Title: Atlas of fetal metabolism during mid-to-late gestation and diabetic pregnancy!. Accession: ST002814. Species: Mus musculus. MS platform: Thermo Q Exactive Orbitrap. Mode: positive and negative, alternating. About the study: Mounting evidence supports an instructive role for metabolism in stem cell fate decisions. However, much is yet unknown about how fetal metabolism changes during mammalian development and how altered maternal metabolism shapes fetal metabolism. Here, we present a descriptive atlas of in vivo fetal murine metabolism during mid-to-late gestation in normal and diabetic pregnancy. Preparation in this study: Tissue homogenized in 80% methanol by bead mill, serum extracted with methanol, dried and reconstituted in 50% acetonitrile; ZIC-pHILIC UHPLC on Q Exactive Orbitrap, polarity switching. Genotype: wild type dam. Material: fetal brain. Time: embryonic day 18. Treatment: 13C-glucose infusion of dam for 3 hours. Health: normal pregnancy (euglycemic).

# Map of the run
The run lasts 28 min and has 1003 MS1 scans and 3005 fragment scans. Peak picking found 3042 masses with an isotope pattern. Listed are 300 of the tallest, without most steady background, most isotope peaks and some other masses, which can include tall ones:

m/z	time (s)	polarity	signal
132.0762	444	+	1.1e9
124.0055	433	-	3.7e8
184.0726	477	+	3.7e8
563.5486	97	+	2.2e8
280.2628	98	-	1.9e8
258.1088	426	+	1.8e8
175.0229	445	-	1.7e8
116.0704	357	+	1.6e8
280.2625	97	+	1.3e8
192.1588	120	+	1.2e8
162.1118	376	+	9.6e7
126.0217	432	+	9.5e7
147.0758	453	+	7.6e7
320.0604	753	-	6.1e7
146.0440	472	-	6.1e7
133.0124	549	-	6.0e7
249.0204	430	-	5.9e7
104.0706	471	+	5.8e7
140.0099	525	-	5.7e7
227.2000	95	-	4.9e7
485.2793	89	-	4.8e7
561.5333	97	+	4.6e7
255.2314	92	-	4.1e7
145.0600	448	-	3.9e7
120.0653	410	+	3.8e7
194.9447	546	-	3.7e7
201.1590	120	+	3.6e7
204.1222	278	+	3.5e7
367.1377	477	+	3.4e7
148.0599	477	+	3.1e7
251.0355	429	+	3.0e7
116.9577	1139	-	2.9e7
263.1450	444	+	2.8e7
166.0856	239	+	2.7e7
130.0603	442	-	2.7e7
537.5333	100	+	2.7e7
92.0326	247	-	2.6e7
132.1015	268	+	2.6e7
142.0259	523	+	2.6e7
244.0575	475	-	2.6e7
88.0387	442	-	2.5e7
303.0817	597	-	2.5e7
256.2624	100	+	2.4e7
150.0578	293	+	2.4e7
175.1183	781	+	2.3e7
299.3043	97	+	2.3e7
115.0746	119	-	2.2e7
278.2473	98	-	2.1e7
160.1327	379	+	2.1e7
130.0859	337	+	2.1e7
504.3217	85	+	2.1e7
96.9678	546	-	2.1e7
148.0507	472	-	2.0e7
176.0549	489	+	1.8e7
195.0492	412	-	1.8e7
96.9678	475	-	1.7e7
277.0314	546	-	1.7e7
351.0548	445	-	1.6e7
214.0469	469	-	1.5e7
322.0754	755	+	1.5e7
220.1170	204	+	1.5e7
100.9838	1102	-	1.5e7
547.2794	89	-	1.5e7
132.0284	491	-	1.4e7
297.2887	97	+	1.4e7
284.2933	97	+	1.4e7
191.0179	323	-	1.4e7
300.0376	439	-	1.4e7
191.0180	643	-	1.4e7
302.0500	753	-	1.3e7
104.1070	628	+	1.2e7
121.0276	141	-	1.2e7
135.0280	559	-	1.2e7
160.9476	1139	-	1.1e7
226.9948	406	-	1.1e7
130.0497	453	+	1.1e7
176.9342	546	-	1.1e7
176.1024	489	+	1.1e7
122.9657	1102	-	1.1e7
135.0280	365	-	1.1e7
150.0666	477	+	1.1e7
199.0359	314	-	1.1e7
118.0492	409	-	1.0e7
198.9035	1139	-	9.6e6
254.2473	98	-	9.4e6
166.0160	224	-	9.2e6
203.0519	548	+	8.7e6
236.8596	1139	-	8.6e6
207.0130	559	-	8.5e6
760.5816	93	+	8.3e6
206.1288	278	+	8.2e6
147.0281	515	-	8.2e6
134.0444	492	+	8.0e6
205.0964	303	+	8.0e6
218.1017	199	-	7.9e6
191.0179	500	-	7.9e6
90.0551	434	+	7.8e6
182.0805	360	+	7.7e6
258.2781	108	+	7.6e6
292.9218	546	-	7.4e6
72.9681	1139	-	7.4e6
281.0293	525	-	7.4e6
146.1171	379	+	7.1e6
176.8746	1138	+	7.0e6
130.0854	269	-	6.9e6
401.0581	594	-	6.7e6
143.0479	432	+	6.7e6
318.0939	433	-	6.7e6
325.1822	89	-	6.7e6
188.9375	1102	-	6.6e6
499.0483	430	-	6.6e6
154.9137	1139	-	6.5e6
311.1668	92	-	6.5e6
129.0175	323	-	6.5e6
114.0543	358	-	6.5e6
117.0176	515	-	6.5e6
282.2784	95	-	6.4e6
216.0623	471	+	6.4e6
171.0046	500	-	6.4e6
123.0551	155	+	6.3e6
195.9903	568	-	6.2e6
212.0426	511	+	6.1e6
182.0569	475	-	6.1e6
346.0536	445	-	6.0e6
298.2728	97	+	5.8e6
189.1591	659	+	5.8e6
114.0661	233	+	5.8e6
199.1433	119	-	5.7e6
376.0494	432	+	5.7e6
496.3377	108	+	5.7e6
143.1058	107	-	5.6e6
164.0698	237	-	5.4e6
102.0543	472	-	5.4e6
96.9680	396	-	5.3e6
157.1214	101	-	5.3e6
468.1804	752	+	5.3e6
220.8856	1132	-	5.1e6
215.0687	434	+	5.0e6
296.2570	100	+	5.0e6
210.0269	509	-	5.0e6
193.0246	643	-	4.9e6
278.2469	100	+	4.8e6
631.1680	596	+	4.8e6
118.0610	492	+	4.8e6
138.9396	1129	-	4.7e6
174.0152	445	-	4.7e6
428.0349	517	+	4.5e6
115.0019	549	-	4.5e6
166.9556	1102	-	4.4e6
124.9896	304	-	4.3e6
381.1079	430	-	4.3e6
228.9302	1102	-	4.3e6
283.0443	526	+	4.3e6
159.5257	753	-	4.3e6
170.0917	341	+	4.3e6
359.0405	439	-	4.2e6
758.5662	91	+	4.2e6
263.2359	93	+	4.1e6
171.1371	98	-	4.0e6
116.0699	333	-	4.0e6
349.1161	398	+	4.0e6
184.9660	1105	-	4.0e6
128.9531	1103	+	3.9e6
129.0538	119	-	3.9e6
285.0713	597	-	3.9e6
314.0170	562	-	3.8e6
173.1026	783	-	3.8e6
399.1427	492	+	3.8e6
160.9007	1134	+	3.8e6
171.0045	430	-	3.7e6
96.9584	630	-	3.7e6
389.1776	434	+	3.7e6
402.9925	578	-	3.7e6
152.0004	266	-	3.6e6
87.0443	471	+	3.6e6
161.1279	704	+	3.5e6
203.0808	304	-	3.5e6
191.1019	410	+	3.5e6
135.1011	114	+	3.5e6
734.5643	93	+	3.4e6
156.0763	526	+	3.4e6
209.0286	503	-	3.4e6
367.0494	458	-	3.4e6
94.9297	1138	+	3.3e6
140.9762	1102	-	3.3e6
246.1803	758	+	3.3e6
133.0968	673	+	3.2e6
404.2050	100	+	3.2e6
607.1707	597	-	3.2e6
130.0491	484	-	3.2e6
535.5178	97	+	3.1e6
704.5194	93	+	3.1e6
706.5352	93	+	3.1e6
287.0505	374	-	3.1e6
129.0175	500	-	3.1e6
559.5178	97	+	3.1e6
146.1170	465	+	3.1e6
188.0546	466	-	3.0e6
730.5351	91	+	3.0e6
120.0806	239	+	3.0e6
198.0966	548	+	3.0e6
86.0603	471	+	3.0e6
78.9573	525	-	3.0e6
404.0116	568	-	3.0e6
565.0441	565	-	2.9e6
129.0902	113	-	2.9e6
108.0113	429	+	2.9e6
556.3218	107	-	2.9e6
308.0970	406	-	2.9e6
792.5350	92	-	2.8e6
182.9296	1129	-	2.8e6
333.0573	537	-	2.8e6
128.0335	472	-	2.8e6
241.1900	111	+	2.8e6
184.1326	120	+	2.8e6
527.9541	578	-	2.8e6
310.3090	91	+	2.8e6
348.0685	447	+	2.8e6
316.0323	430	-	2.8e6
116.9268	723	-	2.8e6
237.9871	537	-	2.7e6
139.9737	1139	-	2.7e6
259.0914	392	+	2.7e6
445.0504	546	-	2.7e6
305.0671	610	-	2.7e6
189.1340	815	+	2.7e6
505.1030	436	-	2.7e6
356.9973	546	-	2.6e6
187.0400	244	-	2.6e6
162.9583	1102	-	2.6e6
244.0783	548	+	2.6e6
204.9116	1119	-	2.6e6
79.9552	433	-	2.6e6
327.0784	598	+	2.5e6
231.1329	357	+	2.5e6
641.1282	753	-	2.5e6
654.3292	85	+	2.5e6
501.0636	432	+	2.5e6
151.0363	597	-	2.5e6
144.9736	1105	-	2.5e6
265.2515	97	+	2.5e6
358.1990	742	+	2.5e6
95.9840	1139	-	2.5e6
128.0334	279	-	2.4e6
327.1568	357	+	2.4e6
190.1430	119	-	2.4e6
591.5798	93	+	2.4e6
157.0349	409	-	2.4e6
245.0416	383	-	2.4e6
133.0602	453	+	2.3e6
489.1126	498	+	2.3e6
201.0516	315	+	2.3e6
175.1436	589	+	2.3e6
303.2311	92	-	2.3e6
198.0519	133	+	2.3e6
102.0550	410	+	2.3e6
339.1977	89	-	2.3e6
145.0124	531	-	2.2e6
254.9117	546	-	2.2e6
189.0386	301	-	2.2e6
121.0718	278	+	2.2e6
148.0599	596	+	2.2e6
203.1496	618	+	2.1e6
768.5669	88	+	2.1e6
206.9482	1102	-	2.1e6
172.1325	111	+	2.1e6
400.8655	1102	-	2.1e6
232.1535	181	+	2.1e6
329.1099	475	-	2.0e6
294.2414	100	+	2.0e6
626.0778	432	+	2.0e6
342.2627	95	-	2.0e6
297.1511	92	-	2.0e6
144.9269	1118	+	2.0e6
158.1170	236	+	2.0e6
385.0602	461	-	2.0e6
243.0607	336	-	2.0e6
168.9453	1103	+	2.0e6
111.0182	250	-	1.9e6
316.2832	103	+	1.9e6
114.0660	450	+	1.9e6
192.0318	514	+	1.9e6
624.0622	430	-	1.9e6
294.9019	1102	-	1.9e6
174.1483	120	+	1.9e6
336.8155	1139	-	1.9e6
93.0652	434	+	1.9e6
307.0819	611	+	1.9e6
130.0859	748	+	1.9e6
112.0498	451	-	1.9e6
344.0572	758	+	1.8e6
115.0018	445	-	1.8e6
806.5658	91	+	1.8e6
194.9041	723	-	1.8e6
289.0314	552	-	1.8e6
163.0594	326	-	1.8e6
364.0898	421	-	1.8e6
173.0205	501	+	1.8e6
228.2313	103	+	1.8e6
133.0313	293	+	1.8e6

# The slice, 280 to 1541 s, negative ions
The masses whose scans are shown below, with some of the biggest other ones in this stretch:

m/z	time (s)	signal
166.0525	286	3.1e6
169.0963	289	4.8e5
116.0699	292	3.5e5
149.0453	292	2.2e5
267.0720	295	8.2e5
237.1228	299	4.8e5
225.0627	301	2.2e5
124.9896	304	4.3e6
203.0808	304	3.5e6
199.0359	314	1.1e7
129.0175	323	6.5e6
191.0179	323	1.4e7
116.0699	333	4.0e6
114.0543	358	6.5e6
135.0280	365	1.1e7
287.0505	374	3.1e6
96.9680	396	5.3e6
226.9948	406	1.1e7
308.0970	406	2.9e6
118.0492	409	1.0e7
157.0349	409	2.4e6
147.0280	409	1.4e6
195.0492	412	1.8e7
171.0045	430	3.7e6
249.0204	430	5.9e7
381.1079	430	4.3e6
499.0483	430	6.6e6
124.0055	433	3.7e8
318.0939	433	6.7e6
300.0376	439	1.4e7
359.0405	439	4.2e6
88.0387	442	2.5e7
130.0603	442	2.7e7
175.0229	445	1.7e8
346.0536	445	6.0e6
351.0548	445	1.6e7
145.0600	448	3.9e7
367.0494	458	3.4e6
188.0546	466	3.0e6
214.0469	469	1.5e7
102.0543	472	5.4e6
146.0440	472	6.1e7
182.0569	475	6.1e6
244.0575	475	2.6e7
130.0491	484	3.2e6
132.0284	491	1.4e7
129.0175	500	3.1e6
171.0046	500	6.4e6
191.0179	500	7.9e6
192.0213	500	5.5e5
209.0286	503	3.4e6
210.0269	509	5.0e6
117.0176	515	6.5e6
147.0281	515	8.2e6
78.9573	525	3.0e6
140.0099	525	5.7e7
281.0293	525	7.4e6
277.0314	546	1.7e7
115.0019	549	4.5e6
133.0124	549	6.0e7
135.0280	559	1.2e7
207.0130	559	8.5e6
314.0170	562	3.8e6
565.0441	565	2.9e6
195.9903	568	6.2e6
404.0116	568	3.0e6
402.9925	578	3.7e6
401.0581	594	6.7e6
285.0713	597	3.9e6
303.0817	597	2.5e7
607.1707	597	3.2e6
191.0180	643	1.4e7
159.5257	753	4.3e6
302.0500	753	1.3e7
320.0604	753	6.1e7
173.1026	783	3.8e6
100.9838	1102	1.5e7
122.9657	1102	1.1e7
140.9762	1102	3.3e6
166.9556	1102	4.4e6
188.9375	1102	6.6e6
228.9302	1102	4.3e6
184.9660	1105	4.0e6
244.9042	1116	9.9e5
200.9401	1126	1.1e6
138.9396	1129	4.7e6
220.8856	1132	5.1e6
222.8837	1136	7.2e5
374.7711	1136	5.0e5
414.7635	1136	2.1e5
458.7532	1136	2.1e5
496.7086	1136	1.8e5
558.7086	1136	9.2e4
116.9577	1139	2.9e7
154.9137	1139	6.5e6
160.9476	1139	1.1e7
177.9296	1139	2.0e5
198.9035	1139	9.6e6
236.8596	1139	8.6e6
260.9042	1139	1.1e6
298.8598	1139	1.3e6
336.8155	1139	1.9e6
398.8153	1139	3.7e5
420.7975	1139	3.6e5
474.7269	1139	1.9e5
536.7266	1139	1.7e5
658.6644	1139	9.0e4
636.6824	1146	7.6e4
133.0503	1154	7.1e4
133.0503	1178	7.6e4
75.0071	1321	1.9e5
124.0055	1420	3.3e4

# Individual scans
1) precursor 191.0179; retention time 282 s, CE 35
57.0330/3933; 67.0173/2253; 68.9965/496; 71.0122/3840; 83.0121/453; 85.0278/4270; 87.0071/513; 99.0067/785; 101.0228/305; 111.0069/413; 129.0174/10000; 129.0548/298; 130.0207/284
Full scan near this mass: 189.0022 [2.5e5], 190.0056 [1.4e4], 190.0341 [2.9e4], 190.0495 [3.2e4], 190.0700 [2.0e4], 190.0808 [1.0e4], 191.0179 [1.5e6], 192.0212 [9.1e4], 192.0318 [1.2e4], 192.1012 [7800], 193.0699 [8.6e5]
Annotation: The ion is C6H7O7-. Some main peaks are unassigned, so the spectrum may be mixed.

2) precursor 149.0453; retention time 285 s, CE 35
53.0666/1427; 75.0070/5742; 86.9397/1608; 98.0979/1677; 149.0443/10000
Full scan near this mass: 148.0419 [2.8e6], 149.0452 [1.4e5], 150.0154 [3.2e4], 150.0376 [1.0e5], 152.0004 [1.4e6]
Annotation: Best ion formula, uncertain: C5H9O5-.

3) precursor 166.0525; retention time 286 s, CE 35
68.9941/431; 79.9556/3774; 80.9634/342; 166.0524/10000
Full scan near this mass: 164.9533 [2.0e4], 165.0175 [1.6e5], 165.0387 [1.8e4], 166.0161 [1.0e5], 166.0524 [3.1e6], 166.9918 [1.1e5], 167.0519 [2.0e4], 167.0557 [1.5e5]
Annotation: Reads as inorganic or metal-containing ion. This scan alone may not settle the call. Estimated probability 0.78.

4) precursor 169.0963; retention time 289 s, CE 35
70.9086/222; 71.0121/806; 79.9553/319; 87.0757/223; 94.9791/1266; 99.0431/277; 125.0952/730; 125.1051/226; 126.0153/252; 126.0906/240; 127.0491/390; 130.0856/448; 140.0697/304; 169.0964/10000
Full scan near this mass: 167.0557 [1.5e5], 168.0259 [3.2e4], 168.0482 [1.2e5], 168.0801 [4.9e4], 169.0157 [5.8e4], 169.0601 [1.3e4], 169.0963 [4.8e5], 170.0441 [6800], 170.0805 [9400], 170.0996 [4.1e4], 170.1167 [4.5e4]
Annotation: Losses from the precursor: C3H6 to 127.0491, HNCO to 126.0906. No formula scored well. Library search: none.

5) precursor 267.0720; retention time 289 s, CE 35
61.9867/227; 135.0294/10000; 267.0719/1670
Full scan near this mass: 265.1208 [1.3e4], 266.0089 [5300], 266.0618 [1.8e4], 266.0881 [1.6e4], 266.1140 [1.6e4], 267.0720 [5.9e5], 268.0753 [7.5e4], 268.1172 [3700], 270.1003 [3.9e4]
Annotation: Likely Inosine, O=c1nc[nH]c2c1ncn2C1OC(CO)C(O)C1O (C10H12N4O5, [M-H]-). Estimated probability 0.74.
Chance of each structure for C10H12N4O5 [M-H]-: Inosine, O=c1nc[nH]c2c1ncn2C1OC(CO)C(O)C1O: 0.74 | Allopurinol riboside, OCC1OC(n2ncc3c(O)ncnc32)C(O)C1O: 0.06 | none of these: 0.20
Annotated peaks: 267.0719 = precursor | 135.0294 = C4H7O5-

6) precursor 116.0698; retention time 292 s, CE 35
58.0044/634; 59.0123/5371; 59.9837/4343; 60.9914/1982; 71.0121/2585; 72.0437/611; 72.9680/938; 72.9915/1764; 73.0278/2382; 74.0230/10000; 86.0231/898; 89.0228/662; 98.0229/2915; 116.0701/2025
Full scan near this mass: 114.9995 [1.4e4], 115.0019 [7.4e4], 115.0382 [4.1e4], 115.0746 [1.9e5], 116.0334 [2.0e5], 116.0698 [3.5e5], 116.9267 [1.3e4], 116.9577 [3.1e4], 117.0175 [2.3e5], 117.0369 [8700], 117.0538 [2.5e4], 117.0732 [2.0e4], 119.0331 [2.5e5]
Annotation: Losses from the precursor: C3H6 to 74.0230, C2H7N to 71.0121. No formula scored well. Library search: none.

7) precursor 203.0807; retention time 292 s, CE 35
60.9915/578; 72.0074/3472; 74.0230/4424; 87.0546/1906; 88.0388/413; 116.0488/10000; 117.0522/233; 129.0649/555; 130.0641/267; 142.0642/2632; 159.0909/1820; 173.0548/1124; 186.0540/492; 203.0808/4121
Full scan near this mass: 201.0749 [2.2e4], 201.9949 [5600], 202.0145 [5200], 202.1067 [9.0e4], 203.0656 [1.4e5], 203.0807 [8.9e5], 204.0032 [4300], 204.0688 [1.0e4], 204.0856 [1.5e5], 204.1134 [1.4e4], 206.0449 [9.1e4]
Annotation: Best ion formula, uncertain: C11H11N2O2-. The call may need more than this one scan. Some main peaks are unassigned, so the spectrum may be mixed.

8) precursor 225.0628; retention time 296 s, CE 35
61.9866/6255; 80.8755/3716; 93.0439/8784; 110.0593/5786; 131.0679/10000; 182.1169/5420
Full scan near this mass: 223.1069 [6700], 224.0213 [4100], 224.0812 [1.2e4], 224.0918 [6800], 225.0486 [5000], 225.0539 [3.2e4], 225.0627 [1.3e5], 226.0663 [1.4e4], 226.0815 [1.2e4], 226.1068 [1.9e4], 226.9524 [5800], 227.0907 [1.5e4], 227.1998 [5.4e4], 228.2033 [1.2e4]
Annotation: The ion is C11H10N2NaO2-. This ion alone may not settle the call. Some main peaks are unassigned, so the spectrum may be mixed.

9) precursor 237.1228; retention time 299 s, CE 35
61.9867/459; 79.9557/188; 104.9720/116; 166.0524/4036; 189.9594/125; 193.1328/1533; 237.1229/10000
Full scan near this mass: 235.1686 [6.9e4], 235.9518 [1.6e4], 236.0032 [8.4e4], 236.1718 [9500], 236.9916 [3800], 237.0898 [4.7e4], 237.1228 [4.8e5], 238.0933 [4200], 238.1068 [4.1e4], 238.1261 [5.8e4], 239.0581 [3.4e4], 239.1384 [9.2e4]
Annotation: Best ion formula, uncertain: C12H17N2O3-. This scan alone may not settle the call.

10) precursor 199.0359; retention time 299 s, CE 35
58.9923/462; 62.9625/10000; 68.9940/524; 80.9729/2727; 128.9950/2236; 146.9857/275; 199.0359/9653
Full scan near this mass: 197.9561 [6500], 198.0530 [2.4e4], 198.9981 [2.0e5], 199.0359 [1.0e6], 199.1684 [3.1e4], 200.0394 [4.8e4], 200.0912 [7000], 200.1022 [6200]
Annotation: Best ion formula, uncertain: C5H12O6P-. Some main peaks are unassigned, so the spectrum may be mixed.

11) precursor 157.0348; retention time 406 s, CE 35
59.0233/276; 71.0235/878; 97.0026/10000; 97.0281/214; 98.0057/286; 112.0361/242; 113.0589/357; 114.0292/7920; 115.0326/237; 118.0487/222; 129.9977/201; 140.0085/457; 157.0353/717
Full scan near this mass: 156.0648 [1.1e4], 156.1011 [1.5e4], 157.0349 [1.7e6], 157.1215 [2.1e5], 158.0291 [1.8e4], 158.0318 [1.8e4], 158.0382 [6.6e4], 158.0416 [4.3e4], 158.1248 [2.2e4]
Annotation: Best ion formula, uncertain: C4H5N4O3-. The call may need more than this one scan. Some main peaks are unassigned, so the spectrum may be mixed.

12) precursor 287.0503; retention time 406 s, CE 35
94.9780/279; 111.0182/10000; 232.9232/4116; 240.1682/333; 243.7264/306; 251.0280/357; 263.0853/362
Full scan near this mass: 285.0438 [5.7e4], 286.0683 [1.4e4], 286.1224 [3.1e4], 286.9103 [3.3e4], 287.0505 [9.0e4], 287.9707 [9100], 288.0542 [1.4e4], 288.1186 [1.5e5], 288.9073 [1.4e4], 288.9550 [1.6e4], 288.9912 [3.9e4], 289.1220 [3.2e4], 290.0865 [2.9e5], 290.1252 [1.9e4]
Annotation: Likely formula C10H12N2O8 ([M-H]-, ion C10H11N2O8-). Estimated probability 0.71.
Chance of each structure for C10H12N2O8 [M-H]-: Orotidine, O=C(O)c1cc(=O)[nH]c(=O)n1C1OC(CO)C(O)C1O: 0.10 | none of these: 0.90

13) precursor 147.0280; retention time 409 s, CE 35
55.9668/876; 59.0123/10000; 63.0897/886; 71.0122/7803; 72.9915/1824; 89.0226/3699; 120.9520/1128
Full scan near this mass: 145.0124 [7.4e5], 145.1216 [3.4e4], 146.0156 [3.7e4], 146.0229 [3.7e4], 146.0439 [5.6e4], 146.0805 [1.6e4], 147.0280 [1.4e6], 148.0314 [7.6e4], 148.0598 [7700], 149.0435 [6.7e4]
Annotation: Best ion formula, uncertain: C5H7O5-. Some main peaks are unassigned, so the spectrum may be mixed.

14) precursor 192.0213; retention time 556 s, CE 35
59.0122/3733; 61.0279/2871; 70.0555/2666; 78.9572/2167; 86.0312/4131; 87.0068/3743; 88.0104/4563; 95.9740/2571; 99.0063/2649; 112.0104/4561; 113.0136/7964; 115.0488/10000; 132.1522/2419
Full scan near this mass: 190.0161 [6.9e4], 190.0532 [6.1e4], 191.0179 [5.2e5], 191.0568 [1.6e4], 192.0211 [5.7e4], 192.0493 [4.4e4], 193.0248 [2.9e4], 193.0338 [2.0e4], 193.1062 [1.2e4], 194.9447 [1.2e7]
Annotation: Best ion formula, uncertain: C6H7O7-. What was isolated is the M+1 isotope of that ion.

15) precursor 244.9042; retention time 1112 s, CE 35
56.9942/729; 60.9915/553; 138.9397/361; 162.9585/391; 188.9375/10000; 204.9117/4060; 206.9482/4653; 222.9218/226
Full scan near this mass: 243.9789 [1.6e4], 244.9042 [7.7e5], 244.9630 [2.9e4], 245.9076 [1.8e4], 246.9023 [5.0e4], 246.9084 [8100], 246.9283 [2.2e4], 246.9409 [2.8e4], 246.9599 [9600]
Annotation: Reads as inorganic or metal-containing ion. Estimated probability 0.80.

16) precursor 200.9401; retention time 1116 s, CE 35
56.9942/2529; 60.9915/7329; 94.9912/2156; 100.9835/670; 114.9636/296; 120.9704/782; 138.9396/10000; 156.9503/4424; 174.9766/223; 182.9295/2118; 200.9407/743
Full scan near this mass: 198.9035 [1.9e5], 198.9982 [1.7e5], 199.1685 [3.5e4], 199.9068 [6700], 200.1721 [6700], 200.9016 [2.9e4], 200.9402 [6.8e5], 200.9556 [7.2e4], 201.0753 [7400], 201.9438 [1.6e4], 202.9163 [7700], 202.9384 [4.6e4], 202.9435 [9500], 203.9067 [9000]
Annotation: Losses from the precursor: H2O to 182.9295, CO2 to 156.9503. No formula scored well. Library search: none.

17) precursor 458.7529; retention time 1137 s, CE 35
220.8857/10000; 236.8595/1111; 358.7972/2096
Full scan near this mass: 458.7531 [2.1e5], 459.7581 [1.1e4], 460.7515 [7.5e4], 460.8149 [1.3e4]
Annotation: Reads as inorganic or metal-containing ion. Estimated probability 0.80.

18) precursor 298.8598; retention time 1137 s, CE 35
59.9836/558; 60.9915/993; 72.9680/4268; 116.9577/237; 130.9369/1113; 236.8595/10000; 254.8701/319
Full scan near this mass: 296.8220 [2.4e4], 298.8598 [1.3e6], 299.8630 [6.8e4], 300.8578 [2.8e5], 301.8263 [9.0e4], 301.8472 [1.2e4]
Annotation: Reads as inorganic or metal-containing ion. Estimated probability 0.80.

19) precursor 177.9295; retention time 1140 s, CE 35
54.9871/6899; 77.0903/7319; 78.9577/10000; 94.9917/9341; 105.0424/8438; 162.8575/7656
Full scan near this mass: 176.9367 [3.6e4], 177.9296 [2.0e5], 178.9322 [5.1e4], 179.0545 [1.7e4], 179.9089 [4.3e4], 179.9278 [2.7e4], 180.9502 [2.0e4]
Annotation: Reads as inorganic or metal-containing ion. This scan alone may not settle the call. Estimated probability 0.78.

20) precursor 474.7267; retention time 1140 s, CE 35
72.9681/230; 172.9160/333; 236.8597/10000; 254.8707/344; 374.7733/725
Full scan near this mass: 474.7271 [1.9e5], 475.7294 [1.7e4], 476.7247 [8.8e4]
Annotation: Reads as inorganic or metal-containing ion. This scan alone may not settle the call. Estimated probability 0.78.

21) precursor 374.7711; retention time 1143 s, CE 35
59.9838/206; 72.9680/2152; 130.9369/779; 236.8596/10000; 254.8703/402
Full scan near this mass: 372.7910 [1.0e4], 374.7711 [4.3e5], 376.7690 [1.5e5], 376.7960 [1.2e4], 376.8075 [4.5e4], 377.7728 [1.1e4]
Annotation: Reads as inorganic or metal-containing ion. Estimated probability 0.80.

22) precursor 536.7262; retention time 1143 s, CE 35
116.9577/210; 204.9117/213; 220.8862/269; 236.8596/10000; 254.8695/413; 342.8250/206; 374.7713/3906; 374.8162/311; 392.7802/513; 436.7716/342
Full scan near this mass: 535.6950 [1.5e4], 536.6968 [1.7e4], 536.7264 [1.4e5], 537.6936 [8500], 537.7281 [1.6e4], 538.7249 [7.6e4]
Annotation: Reads as inorganic or metal-containing ion. Estimated probability 0.80.

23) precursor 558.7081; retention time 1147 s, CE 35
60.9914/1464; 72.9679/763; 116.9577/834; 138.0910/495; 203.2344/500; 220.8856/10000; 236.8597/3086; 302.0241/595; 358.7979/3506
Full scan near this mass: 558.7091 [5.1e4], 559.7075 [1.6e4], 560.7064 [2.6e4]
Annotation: Reads as inorganic or metal-containing ion. Estimated probability 0.80.

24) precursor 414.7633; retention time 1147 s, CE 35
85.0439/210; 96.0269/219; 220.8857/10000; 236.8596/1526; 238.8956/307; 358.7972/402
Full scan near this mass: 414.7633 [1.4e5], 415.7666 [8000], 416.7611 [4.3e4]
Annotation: Reads as inorganic or metal-containing ion. Estimated probability 0.80.

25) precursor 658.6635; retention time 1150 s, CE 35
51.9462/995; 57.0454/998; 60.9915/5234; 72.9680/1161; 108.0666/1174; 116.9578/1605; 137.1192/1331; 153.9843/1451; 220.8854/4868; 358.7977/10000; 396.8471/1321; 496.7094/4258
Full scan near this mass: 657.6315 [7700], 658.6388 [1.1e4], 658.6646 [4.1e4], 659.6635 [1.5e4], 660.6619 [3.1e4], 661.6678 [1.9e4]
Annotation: Reads as inorganic or metal-containing ion. Estimated probability 0.80.

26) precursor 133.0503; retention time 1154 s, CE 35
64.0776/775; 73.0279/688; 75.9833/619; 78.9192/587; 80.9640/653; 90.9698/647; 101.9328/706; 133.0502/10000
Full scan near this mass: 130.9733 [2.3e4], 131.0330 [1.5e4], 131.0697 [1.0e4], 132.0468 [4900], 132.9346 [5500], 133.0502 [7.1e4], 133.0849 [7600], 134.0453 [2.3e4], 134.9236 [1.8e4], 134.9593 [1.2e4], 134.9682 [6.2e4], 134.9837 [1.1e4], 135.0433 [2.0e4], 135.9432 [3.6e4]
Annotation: The ion is C5H9O4-. This scan alone may not settle the call.

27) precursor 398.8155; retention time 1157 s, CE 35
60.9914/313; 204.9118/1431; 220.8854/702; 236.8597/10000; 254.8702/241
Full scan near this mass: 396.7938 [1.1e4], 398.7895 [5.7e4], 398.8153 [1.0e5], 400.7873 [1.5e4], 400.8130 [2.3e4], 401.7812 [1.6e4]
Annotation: Reads as inorganic or metal-containing ion. Estimated probability 0.80.

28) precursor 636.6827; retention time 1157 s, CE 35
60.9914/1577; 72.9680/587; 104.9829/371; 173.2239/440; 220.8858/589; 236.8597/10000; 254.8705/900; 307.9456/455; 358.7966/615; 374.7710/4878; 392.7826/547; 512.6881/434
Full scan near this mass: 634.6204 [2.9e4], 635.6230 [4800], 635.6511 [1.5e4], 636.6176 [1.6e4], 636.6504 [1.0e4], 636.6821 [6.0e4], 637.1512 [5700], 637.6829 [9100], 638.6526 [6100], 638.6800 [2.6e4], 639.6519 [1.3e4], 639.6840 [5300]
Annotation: Reads as inorganic or metal-containing ion. Estimated probability 0.80.

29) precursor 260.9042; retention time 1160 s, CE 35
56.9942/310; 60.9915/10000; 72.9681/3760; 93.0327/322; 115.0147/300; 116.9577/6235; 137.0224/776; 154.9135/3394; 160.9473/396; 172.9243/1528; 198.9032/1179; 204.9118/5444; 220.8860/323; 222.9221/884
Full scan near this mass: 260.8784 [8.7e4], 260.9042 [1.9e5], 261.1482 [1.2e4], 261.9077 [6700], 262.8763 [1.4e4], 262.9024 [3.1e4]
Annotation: Reads as inorganic or metal-containing ion. Estimated probability 0.80.

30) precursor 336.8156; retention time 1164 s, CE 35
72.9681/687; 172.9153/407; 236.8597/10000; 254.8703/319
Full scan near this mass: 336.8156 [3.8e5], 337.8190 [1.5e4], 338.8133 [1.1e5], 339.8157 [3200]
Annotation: Reads as inorganic or metal-containing ion. Estimated probability 0.80.

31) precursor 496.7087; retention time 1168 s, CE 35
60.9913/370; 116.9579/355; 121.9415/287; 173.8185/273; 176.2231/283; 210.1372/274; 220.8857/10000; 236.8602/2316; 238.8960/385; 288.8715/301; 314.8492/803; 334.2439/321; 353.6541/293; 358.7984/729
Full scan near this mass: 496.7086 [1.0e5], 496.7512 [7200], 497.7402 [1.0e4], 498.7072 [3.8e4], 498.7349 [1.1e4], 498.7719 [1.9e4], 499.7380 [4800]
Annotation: Reads as inorganic or metal-containing ion. Estimated probability 0.80.

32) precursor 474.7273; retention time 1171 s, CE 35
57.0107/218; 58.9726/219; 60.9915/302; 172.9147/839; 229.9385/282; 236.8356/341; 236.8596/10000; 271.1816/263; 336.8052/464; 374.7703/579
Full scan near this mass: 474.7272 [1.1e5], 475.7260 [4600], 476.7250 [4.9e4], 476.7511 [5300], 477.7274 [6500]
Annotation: Reads as inorganic or metal-containing ion. Estimated probability 0.80.

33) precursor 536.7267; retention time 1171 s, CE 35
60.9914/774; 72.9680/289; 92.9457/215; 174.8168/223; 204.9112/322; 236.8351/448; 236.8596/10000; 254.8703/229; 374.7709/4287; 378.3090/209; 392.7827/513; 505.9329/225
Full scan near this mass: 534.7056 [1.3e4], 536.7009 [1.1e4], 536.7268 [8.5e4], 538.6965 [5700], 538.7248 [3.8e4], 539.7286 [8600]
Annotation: Reads as inorganic or metal-containing ion. Estimated probability 0.80.

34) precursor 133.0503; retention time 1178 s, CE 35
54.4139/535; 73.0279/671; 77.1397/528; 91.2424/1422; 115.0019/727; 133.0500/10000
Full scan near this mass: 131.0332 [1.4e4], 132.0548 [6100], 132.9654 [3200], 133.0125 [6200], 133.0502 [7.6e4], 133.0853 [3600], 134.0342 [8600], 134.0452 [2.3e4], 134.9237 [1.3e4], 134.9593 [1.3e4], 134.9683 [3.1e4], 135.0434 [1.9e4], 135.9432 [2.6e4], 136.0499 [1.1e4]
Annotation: Best ion formula, uncertain: C5H9O4-. This scan alone may not settle the call.

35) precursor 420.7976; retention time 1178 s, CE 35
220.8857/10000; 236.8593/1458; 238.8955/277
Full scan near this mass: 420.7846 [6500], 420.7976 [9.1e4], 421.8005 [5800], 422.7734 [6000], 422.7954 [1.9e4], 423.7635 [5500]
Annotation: Reads as inorganic or metal-containing ion. Estimated probability 0.80.

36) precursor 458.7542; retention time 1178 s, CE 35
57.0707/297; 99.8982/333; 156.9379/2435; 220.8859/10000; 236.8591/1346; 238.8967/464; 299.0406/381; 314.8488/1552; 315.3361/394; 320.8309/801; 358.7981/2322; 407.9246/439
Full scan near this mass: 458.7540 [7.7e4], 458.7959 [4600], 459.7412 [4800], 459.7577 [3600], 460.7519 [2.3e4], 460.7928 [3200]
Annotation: Reads as inorganic or metal-containing ion. Estimated probability 0.80.

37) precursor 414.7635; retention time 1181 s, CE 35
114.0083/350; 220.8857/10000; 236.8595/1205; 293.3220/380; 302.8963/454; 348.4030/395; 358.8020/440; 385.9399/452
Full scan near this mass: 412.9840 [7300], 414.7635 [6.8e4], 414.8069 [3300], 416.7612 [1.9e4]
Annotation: Reads as inorganic or metal-containing ion. Estimated probability 0.80.

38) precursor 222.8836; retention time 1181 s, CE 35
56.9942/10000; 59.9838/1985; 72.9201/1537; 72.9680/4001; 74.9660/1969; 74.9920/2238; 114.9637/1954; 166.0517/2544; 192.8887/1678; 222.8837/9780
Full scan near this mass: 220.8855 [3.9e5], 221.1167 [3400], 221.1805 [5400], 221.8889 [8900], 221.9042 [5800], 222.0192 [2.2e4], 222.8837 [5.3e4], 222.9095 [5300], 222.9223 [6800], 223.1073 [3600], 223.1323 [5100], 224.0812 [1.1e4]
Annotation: Reads as inorganic or metal-containing ion. This scan alone may not settle the call. Estimated probability 0.66.

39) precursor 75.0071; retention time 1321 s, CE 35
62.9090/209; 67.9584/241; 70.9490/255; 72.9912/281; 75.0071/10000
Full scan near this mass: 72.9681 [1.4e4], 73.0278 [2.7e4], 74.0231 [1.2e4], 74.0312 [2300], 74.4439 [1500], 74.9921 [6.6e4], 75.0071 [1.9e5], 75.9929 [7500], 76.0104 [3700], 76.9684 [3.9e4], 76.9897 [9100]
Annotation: Reads as inorganic or metal-containing ion. Estimated probability 0.65.

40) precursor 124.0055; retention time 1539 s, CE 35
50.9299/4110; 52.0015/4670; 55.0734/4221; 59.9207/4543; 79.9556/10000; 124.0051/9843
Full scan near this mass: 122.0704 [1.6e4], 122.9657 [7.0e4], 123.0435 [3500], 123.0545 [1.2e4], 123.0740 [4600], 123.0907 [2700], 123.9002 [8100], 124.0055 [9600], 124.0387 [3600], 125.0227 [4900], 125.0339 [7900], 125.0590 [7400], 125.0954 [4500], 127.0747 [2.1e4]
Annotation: Reads as inorganic or metal-containing ion. Estimated probability 0.65. The spectrum may be mixed.

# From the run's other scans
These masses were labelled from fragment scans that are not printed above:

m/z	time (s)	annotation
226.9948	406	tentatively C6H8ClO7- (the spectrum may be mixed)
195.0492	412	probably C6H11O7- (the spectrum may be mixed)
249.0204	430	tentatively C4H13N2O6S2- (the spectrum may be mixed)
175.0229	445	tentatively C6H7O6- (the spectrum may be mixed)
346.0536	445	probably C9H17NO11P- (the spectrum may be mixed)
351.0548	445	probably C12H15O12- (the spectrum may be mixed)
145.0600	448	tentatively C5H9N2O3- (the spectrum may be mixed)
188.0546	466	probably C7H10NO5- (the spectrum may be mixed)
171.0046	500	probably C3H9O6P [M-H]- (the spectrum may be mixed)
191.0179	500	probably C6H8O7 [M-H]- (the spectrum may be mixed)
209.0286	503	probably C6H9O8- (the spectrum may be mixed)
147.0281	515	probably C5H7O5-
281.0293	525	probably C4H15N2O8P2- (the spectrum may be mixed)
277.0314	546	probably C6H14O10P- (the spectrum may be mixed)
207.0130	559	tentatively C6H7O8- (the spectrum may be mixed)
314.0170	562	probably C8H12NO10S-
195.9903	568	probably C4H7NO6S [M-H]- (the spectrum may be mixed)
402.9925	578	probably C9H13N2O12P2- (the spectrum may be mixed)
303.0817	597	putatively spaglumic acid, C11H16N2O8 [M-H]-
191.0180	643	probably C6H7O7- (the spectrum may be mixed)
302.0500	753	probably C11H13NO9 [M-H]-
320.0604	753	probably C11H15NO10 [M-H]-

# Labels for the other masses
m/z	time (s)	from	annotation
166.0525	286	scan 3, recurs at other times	probably an inorganic or metal-containing ion (perhaps background, or a peak's tail)
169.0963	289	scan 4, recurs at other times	unknown (perhaps background, or a peak's tail)
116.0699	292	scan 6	unknown
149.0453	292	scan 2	tentatively C5H9O5-
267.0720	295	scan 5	likely Inosine, C10H12N4O5 [M-H]-
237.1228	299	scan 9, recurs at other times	tentatively C12H17N2O3- (perhaps background, or a peak's tail)
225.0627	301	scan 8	probably C11H10N2NaO2- (the spectrum may be mixed)
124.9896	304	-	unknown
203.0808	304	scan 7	tentatively C11H11N2O2- (the spectrum may be mixed)
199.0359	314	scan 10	tentatively C5H12O6P- (the spectrum may be mixed)
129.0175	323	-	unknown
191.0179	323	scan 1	probably C6H7O7- (the spectrum may be mixed)
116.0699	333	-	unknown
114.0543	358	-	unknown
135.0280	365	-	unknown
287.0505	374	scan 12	probably C10H12N2O8 [M-H]-
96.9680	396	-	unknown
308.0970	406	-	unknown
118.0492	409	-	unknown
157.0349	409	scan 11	tentatively C4H5N4O3- (the spectrum may be mixed)
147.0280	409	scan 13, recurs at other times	tentatively C5H7O5- (the spectrum may be mixed) (perhaps background, or a peak's tail)
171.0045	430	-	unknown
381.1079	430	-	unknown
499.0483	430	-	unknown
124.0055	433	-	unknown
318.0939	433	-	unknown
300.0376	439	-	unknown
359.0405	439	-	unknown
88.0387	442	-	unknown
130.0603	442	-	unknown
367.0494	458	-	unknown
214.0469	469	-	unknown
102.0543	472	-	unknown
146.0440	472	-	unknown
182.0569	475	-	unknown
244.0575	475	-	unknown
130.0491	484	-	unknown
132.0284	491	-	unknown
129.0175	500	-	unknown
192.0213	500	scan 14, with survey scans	probably an isotope peak of 191.0179
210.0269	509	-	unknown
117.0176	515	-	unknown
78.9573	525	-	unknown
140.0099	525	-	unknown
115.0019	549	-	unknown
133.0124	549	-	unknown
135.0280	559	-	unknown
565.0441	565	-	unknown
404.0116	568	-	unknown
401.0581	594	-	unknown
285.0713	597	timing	probably [M-H-H2O]- of the molecule that gives 303.0817 (putatively spaglumic acid)
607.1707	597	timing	probably [2M-H]- of the molecule that gives 303.0817 (putatively spaglumic acid)
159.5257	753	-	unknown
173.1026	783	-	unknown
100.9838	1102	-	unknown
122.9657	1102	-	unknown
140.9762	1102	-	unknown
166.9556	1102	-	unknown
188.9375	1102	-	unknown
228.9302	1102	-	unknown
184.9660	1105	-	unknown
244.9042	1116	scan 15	probably an inorganic or metal-containing ion
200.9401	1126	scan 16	unknown
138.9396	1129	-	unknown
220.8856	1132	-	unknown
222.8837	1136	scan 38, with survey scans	probably an isotope peak of 220.8856
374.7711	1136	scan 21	probably an inorganic or metal-containing ion
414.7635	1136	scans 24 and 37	probably an inorganic or metal-containing ion
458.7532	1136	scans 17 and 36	probably an inorganic or metal-containing ion
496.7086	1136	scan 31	probably an inorganic or metal-containing ion
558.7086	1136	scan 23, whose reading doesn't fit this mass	unknown
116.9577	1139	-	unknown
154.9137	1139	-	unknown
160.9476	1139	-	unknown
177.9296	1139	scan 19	probably an inorganic or metal-containing ion
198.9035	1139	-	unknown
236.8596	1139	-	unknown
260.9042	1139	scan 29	probably an inorganic or metal-containing ion
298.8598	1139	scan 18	probably an inorganic or metal-containing ion
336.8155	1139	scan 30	probably an inorganic or metal-containing ion
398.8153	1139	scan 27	probably an inorganic or metal-containing ion
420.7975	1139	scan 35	probably an inorganic or metal-containing ion
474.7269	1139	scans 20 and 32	probably an inorganic or metal-containing ion
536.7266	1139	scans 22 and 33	probably an inorganic or metal-containing ion
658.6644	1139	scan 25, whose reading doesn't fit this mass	unknown
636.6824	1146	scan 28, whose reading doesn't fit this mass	unknown
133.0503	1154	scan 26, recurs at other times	probably C5H9O4- (perhaps background, or a peak's tail)
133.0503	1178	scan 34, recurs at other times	tentatively C5H9O4- (perhaps background, or a peak's tail)
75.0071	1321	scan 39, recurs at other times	probably an inorganic or metal-containing ion (perhaps background, or a peak's tail)
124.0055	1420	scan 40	probably an inorganic or metal-containing ion

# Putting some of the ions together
- At 597 s, 3 masses probably come from one molecule, putatively spaglumic acid (C11H16N2O8): 303.0817 [M-H]-, 285.0713 [M-H-H2O]- and 607.1707 [2M-H]-.